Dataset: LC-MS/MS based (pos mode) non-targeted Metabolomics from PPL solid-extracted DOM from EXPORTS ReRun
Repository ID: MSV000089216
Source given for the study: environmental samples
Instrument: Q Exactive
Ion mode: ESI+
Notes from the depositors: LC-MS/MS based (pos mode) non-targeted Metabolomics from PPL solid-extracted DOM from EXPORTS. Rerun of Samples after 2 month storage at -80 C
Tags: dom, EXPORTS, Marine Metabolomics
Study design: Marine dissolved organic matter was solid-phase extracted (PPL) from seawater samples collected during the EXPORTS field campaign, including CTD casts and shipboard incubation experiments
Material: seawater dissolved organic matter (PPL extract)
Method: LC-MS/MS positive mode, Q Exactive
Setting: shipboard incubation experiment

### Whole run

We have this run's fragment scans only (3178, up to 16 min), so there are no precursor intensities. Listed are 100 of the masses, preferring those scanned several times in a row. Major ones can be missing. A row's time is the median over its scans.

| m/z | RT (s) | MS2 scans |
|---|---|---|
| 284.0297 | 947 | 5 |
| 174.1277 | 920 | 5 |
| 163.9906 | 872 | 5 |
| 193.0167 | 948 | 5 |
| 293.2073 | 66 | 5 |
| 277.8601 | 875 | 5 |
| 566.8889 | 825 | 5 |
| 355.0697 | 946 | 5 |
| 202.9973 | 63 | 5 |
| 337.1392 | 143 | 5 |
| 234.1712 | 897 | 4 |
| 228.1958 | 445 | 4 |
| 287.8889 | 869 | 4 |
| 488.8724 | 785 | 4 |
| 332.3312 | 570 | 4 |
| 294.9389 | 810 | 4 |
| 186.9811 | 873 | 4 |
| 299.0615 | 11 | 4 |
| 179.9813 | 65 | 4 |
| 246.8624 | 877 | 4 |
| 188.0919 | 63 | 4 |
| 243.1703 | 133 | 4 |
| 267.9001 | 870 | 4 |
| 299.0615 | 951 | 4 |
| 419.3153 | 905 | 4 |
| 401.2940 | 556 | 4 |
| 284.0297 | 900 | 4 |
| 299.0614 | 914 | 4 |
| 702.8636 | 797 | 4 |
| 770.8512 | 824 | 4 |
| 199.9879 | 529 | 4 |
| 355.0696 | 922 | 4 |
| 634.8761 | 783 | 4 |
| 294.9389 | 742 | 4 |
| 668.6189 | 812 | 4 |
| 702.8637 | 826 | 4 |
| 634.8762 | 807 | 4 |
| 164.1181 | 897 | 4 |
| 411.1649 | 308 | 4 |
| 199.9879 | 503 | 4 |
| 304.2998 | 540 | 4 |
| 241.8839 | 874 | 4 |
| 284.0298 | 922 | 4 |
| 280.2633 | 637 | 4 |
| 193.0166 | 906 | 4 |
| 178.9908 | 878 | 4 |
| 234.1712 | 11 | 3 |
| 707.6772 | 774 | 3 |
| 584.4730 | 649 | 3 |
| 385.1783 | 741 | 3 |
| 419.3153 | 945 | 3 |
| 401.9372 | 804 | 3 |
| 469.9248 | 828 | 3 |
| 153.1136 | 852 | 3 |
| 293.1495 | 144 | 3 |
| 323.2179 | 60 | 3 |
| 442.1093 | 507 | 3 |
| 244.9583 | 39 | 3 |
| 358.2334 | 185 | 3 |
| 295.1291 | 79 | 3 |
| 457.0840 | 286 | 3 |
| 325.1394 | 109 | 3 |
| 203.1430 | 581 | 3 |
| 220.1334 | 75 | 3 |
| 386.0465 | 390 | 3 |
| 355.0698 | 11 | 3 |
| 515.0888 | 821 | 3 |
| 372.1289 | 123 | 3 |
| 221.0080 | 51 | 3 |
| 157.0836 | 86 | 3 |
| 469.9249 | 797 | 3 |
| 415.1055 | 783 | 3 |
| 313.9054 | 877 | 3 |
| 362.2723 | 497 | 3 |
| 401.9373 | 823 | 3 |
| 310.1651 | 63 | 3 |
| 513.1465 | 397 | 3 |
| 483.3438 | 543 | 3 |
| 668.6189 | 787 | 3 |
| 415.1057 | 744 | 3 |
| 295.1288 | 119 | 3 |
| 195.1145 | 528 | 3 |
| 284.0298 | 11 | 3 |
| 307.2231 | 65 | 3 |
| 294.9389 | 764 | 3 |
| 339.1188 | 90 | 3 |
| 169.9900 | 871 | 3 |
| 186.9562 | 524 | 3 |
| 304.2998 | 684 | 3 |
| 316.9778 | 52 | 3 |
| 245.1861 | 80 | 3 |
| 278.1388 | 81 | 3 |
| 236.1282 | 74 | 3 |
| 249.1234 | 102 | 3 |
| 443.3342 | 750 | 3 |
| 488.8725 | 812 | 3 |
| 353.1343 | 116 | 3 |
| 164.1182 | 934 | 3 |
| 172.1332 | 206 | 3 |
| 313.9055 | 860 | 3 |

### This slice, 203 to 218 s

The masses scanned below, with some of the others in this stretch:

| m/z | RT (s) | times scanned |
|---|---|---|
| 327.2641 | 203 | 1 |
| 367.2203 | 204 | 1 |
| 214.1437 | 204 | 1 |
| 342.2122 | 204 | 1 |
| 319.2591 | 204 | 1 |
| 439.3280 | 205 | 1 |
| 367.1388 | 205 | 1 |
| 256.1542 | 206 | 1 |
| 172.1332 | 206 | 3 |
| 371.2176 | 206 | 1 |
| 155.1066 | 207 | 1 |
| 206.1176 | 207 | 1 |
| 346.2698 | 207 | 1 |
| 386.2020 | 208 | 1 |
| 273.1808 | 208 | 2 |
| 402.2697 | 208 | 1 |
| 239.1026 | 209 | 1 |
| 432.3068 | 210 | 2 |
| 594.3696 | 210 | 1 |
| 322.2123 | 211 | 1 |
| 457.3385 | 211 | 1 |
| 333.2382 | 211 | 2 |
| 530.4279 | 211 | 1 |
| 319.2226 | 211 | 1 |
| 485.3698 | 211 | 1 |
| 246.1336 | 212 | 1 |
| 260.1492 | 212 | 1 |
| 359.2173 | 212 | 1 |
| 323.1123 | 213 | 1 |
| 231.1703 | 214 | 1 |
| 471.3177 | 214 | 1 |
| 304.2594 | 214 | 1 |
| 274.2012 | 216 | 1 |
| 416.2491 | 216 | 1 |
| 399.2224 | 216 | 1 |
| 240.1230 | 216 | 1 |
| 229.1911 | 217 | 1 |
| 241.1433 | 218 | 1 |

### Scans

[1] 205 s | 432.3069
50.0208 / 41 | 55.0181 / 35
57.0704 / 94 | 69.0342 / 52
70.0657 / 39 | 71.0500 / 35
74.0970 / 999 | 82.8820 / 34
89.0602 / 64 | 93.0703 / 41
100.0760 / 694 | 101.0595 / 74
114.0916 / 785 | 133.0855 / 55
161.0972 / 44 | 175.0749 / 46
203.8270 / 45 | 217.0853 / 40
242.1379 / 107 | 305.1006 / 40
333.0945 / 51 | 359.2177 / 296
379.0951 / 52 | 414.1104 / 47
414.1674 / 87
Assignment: Best ion formula, uncertain: C21H42N3O6+. This scan alone may not settle the call. Confidence 0.75.
Annotated peaks:
  57.0704 C4H9+
  69.0342 C4H5O+
  74.0970 C4H12N+
  93.0703 C7H9+
  100.0760 C5H10NO+
  101.0595 C5H9O2+
  114.0916 C6H12NO+
  161.0972 C11H13O+
  175.0749 C11H11O2+
  359.2177 C17H31N2O6+ (C4H11N lost)

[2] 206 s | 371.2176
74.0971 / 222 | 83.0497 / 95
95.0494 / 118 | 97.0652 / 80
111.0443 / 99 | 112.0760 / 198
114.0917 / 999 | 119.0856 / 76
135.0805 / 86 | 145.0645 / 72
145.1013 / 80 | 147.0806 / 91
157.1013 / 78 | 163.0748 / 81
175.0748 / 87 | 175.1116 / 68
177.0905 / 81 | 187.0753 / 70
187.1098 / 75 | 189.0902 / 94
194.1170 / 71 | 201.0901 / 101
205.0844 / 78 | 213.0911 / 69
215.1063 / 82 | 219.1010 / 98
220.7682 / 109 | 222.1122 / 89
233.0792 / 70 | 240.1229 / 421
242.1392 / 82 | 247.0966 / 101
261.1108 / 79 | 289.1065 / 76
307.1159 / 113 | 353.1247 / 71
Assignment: Best ion formula, uncertain: C18H31N2O6+. Confidence 0.56.
Annotated peaks:
  74.0971 C4H12N+
  83.0497 C5H7O+
  95.0494 C6H7O+
  97.0652 C6H9O+
  111.0443 C6H7O2+
  112.0760 C6H10NO+
  114.0917 C6H12NO+
  119.0856 C9H11+
  135.0805 C9H11O+
  145.0645 C10H9O+
  145.1013 C11H13+
  147.0806 C10H11O+
  157.1013 C12H13+
  175.0748 C11H11O2+
  175.1116 C12H15O+
  177.0905 C11H13O2+
  187.0753 C12H11O2+
  222.1122 C12H16NO3+
  240.1229 C12H18NO4+
  242.1392 C12H20NO4+

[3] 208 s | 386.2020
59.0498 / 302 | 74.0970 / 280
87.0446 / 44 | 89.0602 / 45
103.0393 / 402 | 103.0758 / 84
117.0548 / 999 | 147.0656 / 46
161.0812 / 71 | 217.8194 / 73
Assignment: Ion formula C15H32NO10+; adduct and structure open. Confidence 0.97. Class: Carboxylic acids and derivatives.
Annotated peaks:
  59.0498 C3H7O+
  87.0446 C4H7O2+
  89.0602 C4H9O2+
  103.0393 C4H7O3+
  103.0758 C5H11O2+
  117.0548 C5H9O3+
  147.0656 C6H11O4+
  161.0812 C7H13O4+

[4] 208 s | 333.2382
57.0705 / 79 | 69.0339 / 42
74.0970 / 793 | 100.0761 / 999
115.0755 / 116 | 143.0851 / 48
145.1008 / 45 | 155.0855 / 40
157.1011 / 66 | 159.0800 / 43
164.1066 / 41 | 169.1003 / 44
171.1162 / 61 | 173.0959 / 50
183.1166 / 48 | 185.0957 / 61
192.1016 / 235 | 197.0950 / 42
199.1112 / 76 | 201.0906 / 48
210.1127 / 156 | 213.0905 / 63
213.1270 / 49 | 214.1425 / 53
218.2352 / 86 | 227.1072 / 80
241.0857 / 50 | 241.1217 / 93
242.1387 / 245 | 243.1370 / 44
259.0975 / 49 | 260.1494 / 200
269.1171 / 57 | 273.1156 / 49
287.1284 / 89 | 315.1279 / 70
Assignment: Best ion formula, uncertain: C16H33N2O5+. Confidence 0.67.
Annotated peaks:
  57.0705 C4H9+
  69.0339 C4H5O+
  74.0970 C4H12N+
  100.0761 C5H10NO+
  115.0755 C6H11O2+
  143.0851 C11H11+
  145.1008 C11H13+
  155.0855 C12H11+
  157.1011 C12H13+
  159.0800 C11H11O+
  164.1066 C10H14NO+
  173.0959 C12H13O+
  183.1166 C14H15+
  260.1494 C12H22NO5+ (C4H11N lost)

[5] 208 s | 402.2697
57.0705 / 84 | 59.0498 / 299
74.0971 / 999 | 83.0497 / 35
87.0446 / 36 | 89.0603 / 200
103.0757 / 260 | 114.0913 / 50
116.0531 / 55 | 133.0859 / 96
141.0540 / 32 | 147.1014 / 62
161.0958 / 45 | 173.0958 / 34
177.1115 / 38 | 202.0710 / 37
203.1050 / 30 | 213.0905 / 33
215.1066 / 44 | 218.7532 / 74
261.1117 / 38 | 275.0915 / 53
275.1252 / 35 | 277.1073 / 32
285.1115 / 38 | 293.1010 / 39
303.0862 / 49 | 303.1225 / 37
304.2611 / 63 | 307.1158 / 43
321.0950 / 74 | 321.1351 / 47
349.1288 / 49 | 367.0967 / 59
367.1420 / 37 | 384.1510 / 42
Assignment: Ion formula C17H40NO9+; adduct and structure open. Confidence 0.97. Class: Organooxygen compounds.
Annotated peaks:
  57.0705 C4H9+
  59.0498 C3H7O+
  89.0603 C4H9O2+
  103.0757 C5H11O2+
  133.0859 C6H13O3+
  147.1014 C7H15O3+
  161.0958 C11H13O+
  215.1066 C14H15O2+

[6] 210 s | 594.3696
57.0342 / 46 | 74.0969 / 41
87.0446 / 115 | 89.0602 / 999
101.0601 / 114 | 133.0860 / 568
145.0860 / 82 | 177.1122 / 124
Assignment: Likely formula C25H52O14 ([M+NH4]+, ion C25H56NO14+). Confidence 0.97. Class: Glycerolipids.
Annotated peaks:
  57.0342 C3H5O+
  87.0446 C4H7O2+
  89.0602 C4H9O2+
  101.0601 C5H9O2+
  133.0860 C6H13O3+
  145.0860 C7H13O3+
  177.1122 C8H17O4+
Structure candidates for C25H52O14 [M+NH4]+, most likely first:
  OCCOCCOCCOCCOCCOCCOCC(O)COCCOCCOCCOCCOCCO (in silico) (0.07)
  OCCOCCOCCOCCOCCOCCOCCOCCOCCOCCOCCOCC(O)CO (in silico) (0.05)
  COC(O)COCCOCCOCCOCCOCCOCCOCCOCCOCCOCCOCCO (0.04)
  OCCOCCOCCOCCOCCOCCOCCOCC(O)COCCOCCOCCOCCO (in silico) (0.03)
  something else (0.81)

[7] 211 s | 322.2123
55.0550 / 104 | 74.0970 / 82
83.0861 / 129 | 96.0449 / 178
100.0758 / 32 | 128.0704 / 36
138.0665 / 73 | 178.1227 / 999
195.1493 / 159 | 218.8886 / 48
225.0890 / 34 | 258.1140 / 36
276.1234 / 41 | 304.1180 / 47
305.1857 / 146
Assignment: Best ion formula, uncertain: C17H28N3O3+. Confidence 0.77.
Annotated peaks:
  55.0550 C4H7+
  74.0970 C4H12N+
  83.0861 C6H11+
  96.0449 C5H6NO+
  138.0665 C6H8N3O+
  178.1227 C11H16NO+
  195.1493 C11H19N2O+

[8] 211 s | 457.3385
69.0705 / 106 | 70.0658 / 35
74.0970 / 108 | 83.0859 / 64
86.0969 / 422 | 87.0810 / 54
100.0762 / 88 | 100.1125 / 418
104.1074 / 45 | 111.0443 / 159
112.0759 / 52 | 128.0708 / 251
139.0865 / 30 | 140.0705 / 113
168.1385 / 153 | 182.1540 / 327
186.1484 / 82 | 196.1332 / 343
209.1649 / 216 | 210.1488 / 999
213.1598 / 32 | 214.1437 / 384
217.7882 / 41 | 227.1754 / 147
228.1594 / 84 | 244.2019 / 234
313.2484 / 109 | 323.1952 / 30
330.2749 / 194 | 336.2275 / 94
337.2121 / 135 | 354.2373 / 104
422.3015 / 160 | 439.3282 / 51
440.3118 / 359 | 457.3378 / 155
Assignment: Ion formula C23H45N4O5+; adduct and structure open. Confidence 0.99.
Annotated peaks:
  69.0705 C5H9+
  74.0970 C4H12N+
  83.0859 C6H11+
  86.0969 C5H12N+
  87.0810 C5H11O+
  100.0762 C5H10NO+
  100.1125 C6H14N+
  104.1074 C5H14NO+
  111.0443 C6H7O2+
  112.0759 C6H10NO+
  128.0708 C6H10NO2+
  140.0705 C7H10NO2+
  168.1385 C10H18NO+
  182.1540 C11H20NO+
  196.1332 C11H18NO2+
  209.1649 C12H21N2O+
  210.1488 C12H20NO2+
  214.1437 C11H20NO3+
  227.1754 C12H23N2O2+
  228.1594 C12H22NO3+
  244.2019 C12H26N3O2+
  422.3015 C23H40N3O4+ (H2O + NH3 lost)
  439.3282 C23H43N4O4+ (H2O lost)
  440.3118 C23H42N3O5+ (NH3 lost)
  457.3378 C23H45N4O5+ (precursor)

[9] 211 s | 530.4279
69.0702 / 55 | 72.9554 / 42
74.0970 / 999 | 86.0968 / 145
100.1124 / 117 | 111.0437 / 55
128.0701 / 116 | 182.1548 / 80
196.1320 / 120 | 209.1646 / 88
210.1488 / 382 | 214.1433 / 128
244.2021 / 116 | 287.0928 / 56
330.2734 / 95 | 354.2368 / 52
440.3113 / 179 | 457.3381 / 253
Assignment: By mass alone: 100.1124 C6H14N+, 86.0968 C5H12N+, 74.0970 C4H12N+, 69.0702 C5H9+.

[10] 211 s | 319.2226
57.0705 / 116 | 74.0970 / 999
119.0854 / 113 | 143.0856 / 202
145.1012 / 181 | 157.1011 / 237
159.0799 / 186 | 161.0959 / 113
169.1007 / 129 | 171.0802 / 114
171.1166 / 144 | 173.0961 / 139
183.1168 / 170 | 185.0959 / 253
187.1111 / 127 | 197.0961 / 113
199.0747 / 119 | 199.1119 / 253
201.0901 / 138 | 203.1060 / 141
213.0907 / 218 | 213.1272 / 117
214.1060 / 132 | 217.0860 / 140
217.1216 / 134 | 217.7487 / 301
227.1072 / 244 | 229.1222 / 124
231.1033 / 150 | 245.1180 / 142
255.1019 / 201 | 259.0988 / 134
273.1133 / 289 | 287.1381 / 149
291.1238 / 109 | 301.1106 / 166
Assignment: By mass alone: 119.0854 C9H11+, 74.0970 C4H12N+, 57.0705 C4H9+.

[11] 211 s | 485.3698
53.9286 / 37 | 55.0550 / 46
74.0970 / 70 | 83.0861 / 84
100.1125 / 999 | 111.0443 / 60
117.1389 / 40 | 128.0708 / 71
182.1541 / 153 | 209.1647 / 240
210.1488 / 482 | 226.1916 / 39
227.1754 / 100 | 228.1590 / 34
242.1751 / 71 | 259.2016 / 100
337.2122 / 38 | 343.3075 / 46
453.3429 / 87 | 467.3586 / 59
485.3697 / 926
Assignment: Likely formula C25H48N4O5 ([M+H]+, ion C25H49N4O5+). Confidence 1.00.
Annotated peaks:
  55.0550 C4H7+
  74.0970 C4H12N+
  83.0861 C6H11+
  100.1125 C6H14N+
  111.0443 C6H7O2+
  128.0708 C6H10NO2+
  182.1541 C11H20NO+
  209.1647 C12H21N2O+
  210.1488 C12H20NO2+
  227.1754 C12H23N2O2+
  242.1751 C13H24NO3+
  259.2016 C13H27N2O3+
  343.3075 C18H39N4O2+
  485.3697 C25H49N4O5+ (precursor)

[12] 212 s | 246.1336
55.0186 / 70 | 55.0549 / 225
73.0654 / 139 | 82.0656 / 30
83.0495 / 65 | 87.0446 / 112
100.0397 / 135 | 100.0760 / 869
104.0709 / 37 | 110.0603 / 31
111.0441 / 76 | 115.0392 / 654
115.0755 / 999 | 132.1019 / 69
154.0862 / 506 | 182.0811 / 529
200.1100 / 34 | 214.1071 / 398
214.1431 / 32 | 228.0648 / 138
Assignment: Likely formula C11H19NO5 ([M+H]+, ion C11H20NO5+). Confidence 0.93.
Annotated peaks:
  55.0186 C3H3O+
  55.0549 C4H7+
  73.0654 C4H9O+
  83.0495 C5H7O+
  87.0446 C4H7O2+
  100.0397 C4H6NO2+
  100.0760 C5H10NO+
  111.0441 C6H7O2+
  115.0392 C5H7O3+
  115.0755 C6H11O2+
  132.1019 C6H14NO2+
  154.0862 C8H12NO2+ (C3H8O3 lost)
  182.0811 C9H12NO3+
  214.1071 C10H16NO4+ (CH4O lost)
Structure candidates for C11H19NO5 [M+H]+, most likely first:
  O=C(O)CCCCCC(=O)NCCCC(=O)O (in silico) (0.10)
  something else (0.90)

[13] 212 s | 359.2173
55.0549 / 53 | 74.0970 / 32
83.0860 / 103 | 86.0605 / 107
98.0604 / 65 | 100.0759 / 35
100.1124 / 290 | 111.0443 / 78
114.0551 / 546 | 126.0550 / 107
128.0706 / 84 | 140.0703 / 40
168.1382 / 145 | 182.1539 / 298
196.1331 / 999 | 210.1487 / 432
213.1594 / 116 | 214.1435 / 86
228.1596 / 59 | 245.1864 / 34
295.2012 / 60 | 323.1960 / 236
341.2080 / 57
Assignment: Likely formula C17H30N2O6 ([M+H]+, ion C17H31N2O6+). Confidence 0.99.
Annotated peaks:
  55.0549 C4H7+
  83.0860 C6H11+
  86.0605 C4H8NO+
  98.0604 C5H8NO+
  100.1124 C6H14N+
  111.0443 C6H7O2+
  114.0551 C5H8NO2+
  126.0550 C6H8NO2+
  128.0706 C6H10NO2+
  168.1382 C10H18NO+
  182.1539 C11H20NO+
  196.1331 C11H18NO2+
  210.1487 C12H20NO2+
  213.1594 C11H21N2O2+
  214.1435 C11H20NO3+
  228.1596 C12H22NO3+
  341.2080 C17H29N2O5+ (H2O lost)
Structure candidates for C17H30N2O6 [M+H]+, most likely first:
  O=C(O)CCCCC(=O)NCCCCCCNC(=O)CCCC(=O)O (in silico) (0.13)
  something else (0.87)

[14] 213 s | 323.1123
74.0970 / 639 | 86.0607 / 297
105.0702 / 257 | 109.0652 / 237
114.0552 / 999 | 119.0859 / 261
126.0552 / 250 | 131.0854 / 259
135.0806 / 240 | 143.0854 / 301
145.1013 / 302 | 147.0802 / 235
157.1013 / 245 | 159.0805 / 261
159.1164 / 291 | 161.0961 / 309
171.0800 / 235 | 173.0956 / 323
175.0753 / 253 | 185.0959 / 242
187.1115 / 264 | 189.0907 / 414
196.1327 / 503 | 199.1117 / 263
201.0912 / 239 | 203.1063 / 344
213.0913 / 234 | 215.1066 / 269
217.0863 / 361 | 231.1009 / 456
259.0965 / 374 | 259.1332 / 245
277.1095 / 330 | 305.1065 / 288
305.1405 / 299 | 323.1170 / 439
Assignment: Likely formula C16H18O7 ([M+H]+, ion C16H19O7+). Confidence 0.83.
Annotated peaks:
  105.0702 C8H9+
  109.0652 C7H9O+
  119.0859 C9H11+
  131.0854 C10H11+
  135.0806 C9H11O+
  143.0854 C11H11+
  145.1013 C11H13+
  147.0802 C10H11O+
  157.1013 C12H13+
  159.0805 C11H11O+
  159.1164 C12H15+
  161.0961 C11H13O+
  171.0800 C12H11O+
  173.0956 C12H13O+
  175.0753 C11H11O2+
  185.0959 C13H13O+
  187.1115 C13H15O+
  189.0907 C12H13O2+
  199.1117 C14H15O+
  201.0912 C13H13O2+
  203.1063 C13H15O2+
  213.0913 C14H13O2+
  215.1066 C14H15O2+
  217.0863 C13H13O3+
  259.0965 C15H15O4+ (CH2O2 + H2O lost)
  323.1170 C16H19O7+ (precursor)

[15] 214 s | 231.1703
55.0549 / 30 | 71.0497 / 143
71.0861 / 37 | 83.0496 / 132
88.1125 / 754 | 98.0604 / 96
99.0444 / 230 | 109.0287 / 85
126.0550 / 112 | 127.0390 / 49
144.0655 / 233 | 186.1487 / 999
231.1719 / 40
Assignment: Ion formula C11H23N2O3+; adduct and structure open. Confidence 0.95.
Annotated peaks:
  71.0497 C4H7O+
  83.0496 C5H7O+
  88.1125 C5H14N+
  98.0604 C5H8NO+
  99.0444 C5H7O2+
  109.0287 C6H5O2+
  126.0550 C6H8NO2+
  127.0390 C6H7O3+
  144.0655 C6H10NO3+ (C5H13N lost)
  186.1487 C10H20NO2+ (CH3NO lost)
  231.1719 C11H23N2O3+ (precursor)

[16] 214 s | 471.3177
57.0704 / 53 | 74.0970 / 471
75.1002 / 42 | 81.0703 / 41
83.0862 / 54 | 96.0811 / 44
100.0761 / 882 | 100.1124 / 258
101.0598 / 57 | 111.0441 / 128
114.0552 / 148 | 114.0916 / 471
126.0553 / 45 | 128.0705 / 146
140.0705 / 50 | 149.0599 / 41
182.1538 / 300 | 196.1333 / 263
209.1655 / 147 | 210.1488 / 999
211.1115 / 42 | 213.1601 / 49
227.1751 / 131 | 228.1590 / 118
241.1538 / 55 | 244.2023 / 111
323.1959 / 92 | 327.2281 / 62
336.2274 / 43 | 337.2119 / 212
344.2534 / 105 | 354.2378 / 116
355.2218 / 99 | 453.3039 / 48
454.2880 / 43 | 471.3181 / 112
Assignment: Best ion formula, uncertain: C23H43N4O6+. Confidence 0.64.
Annotated peaks:
  57.0704 C4H9+
  74.0970 C4H12N+
  81.0703 C6H9+
  83.0862 C6H11+
  96.0811 C6H10N+
  100.0761 C5H10NO+
  100.1124 C6H14N+
  101.0598 C5H9O2+
  111.0441 C6H7O2+
  114.0552 C5H8NO2+
  114.0916 C6H12NO+
  126.0553 C6H8NO2+
  128.0705 C6H10NO2+
  140.0705 C7H10NO2+
  149.0599 C9H9O2+
  182.1538 C11H20NO+
  196.1333 C11H18NO2+
  209.1655 C12H21N2O+
  210.1488 C12H20NO2+
  211.1115 C15H15O+
  213.1601 C11H21N2O2+
  227.1751 C12H23N2O2+
  244.2023 C12H26N3O2+
  327.2281 C17H31N2O4+
  471.3181 C23H43N4O6+ (precursor)

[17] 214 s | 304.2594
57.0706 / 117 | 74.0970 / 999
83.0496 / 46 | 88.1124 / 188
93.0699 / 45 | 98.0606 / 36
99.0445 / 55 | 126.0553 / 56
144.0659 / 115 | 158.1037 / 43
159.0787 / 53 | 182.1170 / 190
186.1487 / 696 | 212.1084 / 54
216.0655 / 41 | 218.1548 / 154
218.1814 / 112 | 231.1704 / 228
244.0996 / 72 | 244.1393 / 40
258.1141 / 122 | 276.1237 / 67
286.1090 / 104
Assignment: By mass alone: 99.0445 C5H7O2+, 88.1124 C5H14N+, 74.0970 C4H12N+.

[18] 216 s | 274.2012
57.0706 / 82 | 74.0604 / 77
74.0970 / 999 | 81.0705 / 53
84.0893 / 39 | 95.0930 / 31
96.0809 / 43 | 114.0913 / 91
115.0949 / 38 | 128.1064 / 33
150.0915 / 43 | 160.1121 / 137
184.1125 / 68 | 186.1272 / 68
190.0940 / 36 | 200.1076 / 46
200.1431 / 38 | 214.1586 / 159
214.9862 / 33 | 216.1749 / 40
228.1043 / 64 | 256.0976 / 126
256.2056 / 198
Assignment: Ion formula C14H28NO4+; adduct and structure open. This scan alone may not settle the call. Confidence 0.98.
Annotated peaks:
  57.0706 C4H9+
  74.0604 C3H8NO+
  74.0970 C4H12N+
  81.0705 C6H9+
  96.0809 C6H10N+
  114.0913 C6H12NO+
  150.0915 C9H12NO+
  160.1121 C11H14N+

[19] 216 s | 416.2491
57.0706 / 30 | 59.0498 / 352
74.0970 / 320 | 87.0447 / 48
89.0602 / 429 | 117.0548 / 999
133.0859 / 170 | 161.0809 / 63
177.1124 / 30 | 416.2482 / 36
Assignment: Ion formula C17H38NO10+; adduct and structure open. Confidence 0.93.
Annotated peaks:
  59.0498 C3H7O+
  87.0447 C4H7O2+
  89.0602 C4H9O2+
  117.0548 C5H9O3+
  133.0859 C6H13O3+
  161.0809 C7H13O4+
  416.2482 C17H38NO10+ (precursor)

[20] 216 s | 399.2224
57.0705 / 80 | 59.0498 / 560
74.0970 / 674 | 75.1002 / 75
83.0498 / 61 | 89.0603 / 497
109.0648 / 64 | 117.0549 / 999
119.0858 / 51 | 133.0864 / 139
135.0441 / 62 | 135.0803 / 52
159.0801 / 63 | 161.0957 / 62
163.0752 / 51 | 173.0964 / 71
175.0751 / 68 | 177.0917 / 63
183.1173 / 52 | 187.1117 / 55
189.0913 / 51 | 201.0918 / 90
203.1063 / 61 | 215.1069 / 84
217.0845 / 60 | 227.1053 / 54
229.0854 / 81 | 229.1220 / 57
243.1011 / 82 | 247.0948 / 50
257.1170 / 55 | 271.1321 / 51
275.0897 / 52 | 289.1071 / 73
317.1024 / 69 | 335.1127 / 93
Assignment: [M+H]+ of C17H34O10; a weak lead is COC(=O)COCCOCCOCCOCCOCCOCCOCCO or something close to it. Confidence 0.50.
Annotated peaks:
  57.0705 C4H9+
  59.0498 C3H7O+
  83.0498 C5H7O+
  89.0603 C4H9O2+
  109.0648 C7H9O+
  117.0549 C5H9O3+
  119.0858 C9H11+
  133.0864 C6H13O3+
  135.0441 C8H7O2+
  135.0803 C9H11O+
  159.0801 C11H11O+
  161.0957 C11H13O+
  163.0752 C10H11O2+
  173.0964 C12H13O+
  175.0751 C11H11O2+
  177.0917 C11H13O2+
  183.1173 C14H15+
  187.1117 C13H15O+
  189.0913 C12H13O2+
  201.0918 C13H13O2+
  203.1063 C13H15O2+
  215.1069 C14H15O2+
Structure candidates for C17H34O10 [M+H]+, most likely first:
  COC(=O)COCCOCCOCCOCCOCCOCCOCCO (0.37)
  O=C(O)CCOCCOCCOCCOCCOCCOCCOCCO (0.08)
  something else (0.55)

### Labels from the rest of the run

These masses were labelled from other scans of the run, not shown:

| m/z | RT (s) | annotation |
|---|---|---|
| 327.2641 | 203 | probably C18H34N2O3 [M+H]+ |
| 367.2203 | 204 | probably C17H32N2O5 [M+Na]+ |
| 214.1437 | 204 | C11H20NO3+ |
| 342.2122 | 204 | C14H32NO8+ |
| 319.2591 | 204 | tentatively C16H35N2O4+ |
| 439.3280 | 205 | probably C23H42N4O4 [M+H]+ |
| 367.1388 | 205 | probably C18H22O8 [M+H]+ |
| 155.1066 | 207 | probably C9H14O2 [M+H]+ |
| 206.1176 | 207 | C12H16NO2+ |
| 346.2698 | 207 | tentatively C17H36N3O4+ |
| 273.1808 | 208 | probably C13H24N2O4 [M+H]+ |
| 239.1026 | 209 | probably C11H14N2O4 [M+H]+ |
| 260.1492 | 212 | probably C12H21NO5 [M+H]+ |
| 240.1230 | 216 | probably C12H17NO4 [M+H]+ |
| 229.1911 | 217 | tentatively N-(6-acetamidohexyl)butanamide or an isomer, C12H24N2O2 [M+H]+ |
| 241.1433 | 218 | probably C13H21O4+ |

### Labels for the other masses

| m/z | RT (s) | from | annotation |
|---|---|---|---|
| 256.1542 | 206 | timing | probably [M+H-NH3]+ of the molecule that gives 273.1808 (C13H24N2O4) |
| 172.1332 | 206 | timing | probably [M+NH4]+ of the molecule that gives 155.1066 (C9H14O2) |
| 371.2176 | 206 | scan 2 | tentatively C18H31N2O6+ |
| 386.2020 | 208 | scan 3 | C15H32NO10+ |
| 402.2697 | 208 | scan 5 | C17H40NO9+ |
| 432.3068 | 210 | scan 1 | tentatively C21H42N3O6+ |
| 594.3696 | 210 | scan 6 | probably C25H52O14 [M+NH4]+ |
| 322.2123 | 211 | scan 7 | tentatively C17H28N3O3+ |
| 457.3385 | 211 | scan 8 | C23H45N4O5+ |
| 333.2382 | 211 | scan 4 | tentatively C16H33N2O5+ |
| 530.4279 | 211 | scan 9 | unknown |
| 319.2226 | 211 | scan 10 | unknown |
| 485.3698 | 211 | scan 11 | probably C25H48N4O5 [M+H]+ |
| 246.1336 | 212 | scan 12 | probably C11H19NO5 [M+H]+ |
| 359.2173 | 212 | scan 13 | probably C17H30N2O6 [M+H]+ |
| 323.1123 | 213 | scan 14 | probably C16H18O7 [M+H]+ |
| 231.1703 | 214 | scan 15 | C11H23N2O3+ |
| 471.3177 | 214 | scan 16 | tentatively C23H43N4O6+ |
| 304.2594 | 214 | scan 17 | unknown |
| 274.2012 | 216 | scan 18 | probably C14H28NO4+ |
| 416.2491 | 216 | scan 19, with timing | probably [M+NH4]+ of the molecule that gives 399.2224 (tentatively COC(=O)COCCOCCOCCOCCOCCOCCOCCO or an isomer), usually a lab contaminant |
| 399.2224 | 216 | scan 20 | tentatively COC(=O)COCCOCCOCCOCCOCCOCCOCCO or an isomer, C17H34O10 [M+H]+, usually a lab contaminant |

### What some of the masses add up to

- At 207 s, 2 masses probably come from one molecule, C9H14O2: 155.1066 [M+H]+ and 172.1332 [M+NH4]+.
- At 208 s, 2 masses probably come from one molecule, C13H24N2O4: 273.1808 [M+H]+ and 256.1542 [M+H-NH3]+.
- At 216 s, 2 masses probably come from one molecule, tentatively COC(=O)COCCOCCOCCOCCOCCOCCOCCO or an isomer (C17H34O10), usually a lab contaminant: 399.2224 [M+H]+ and 416.2491 [M+NH4]+.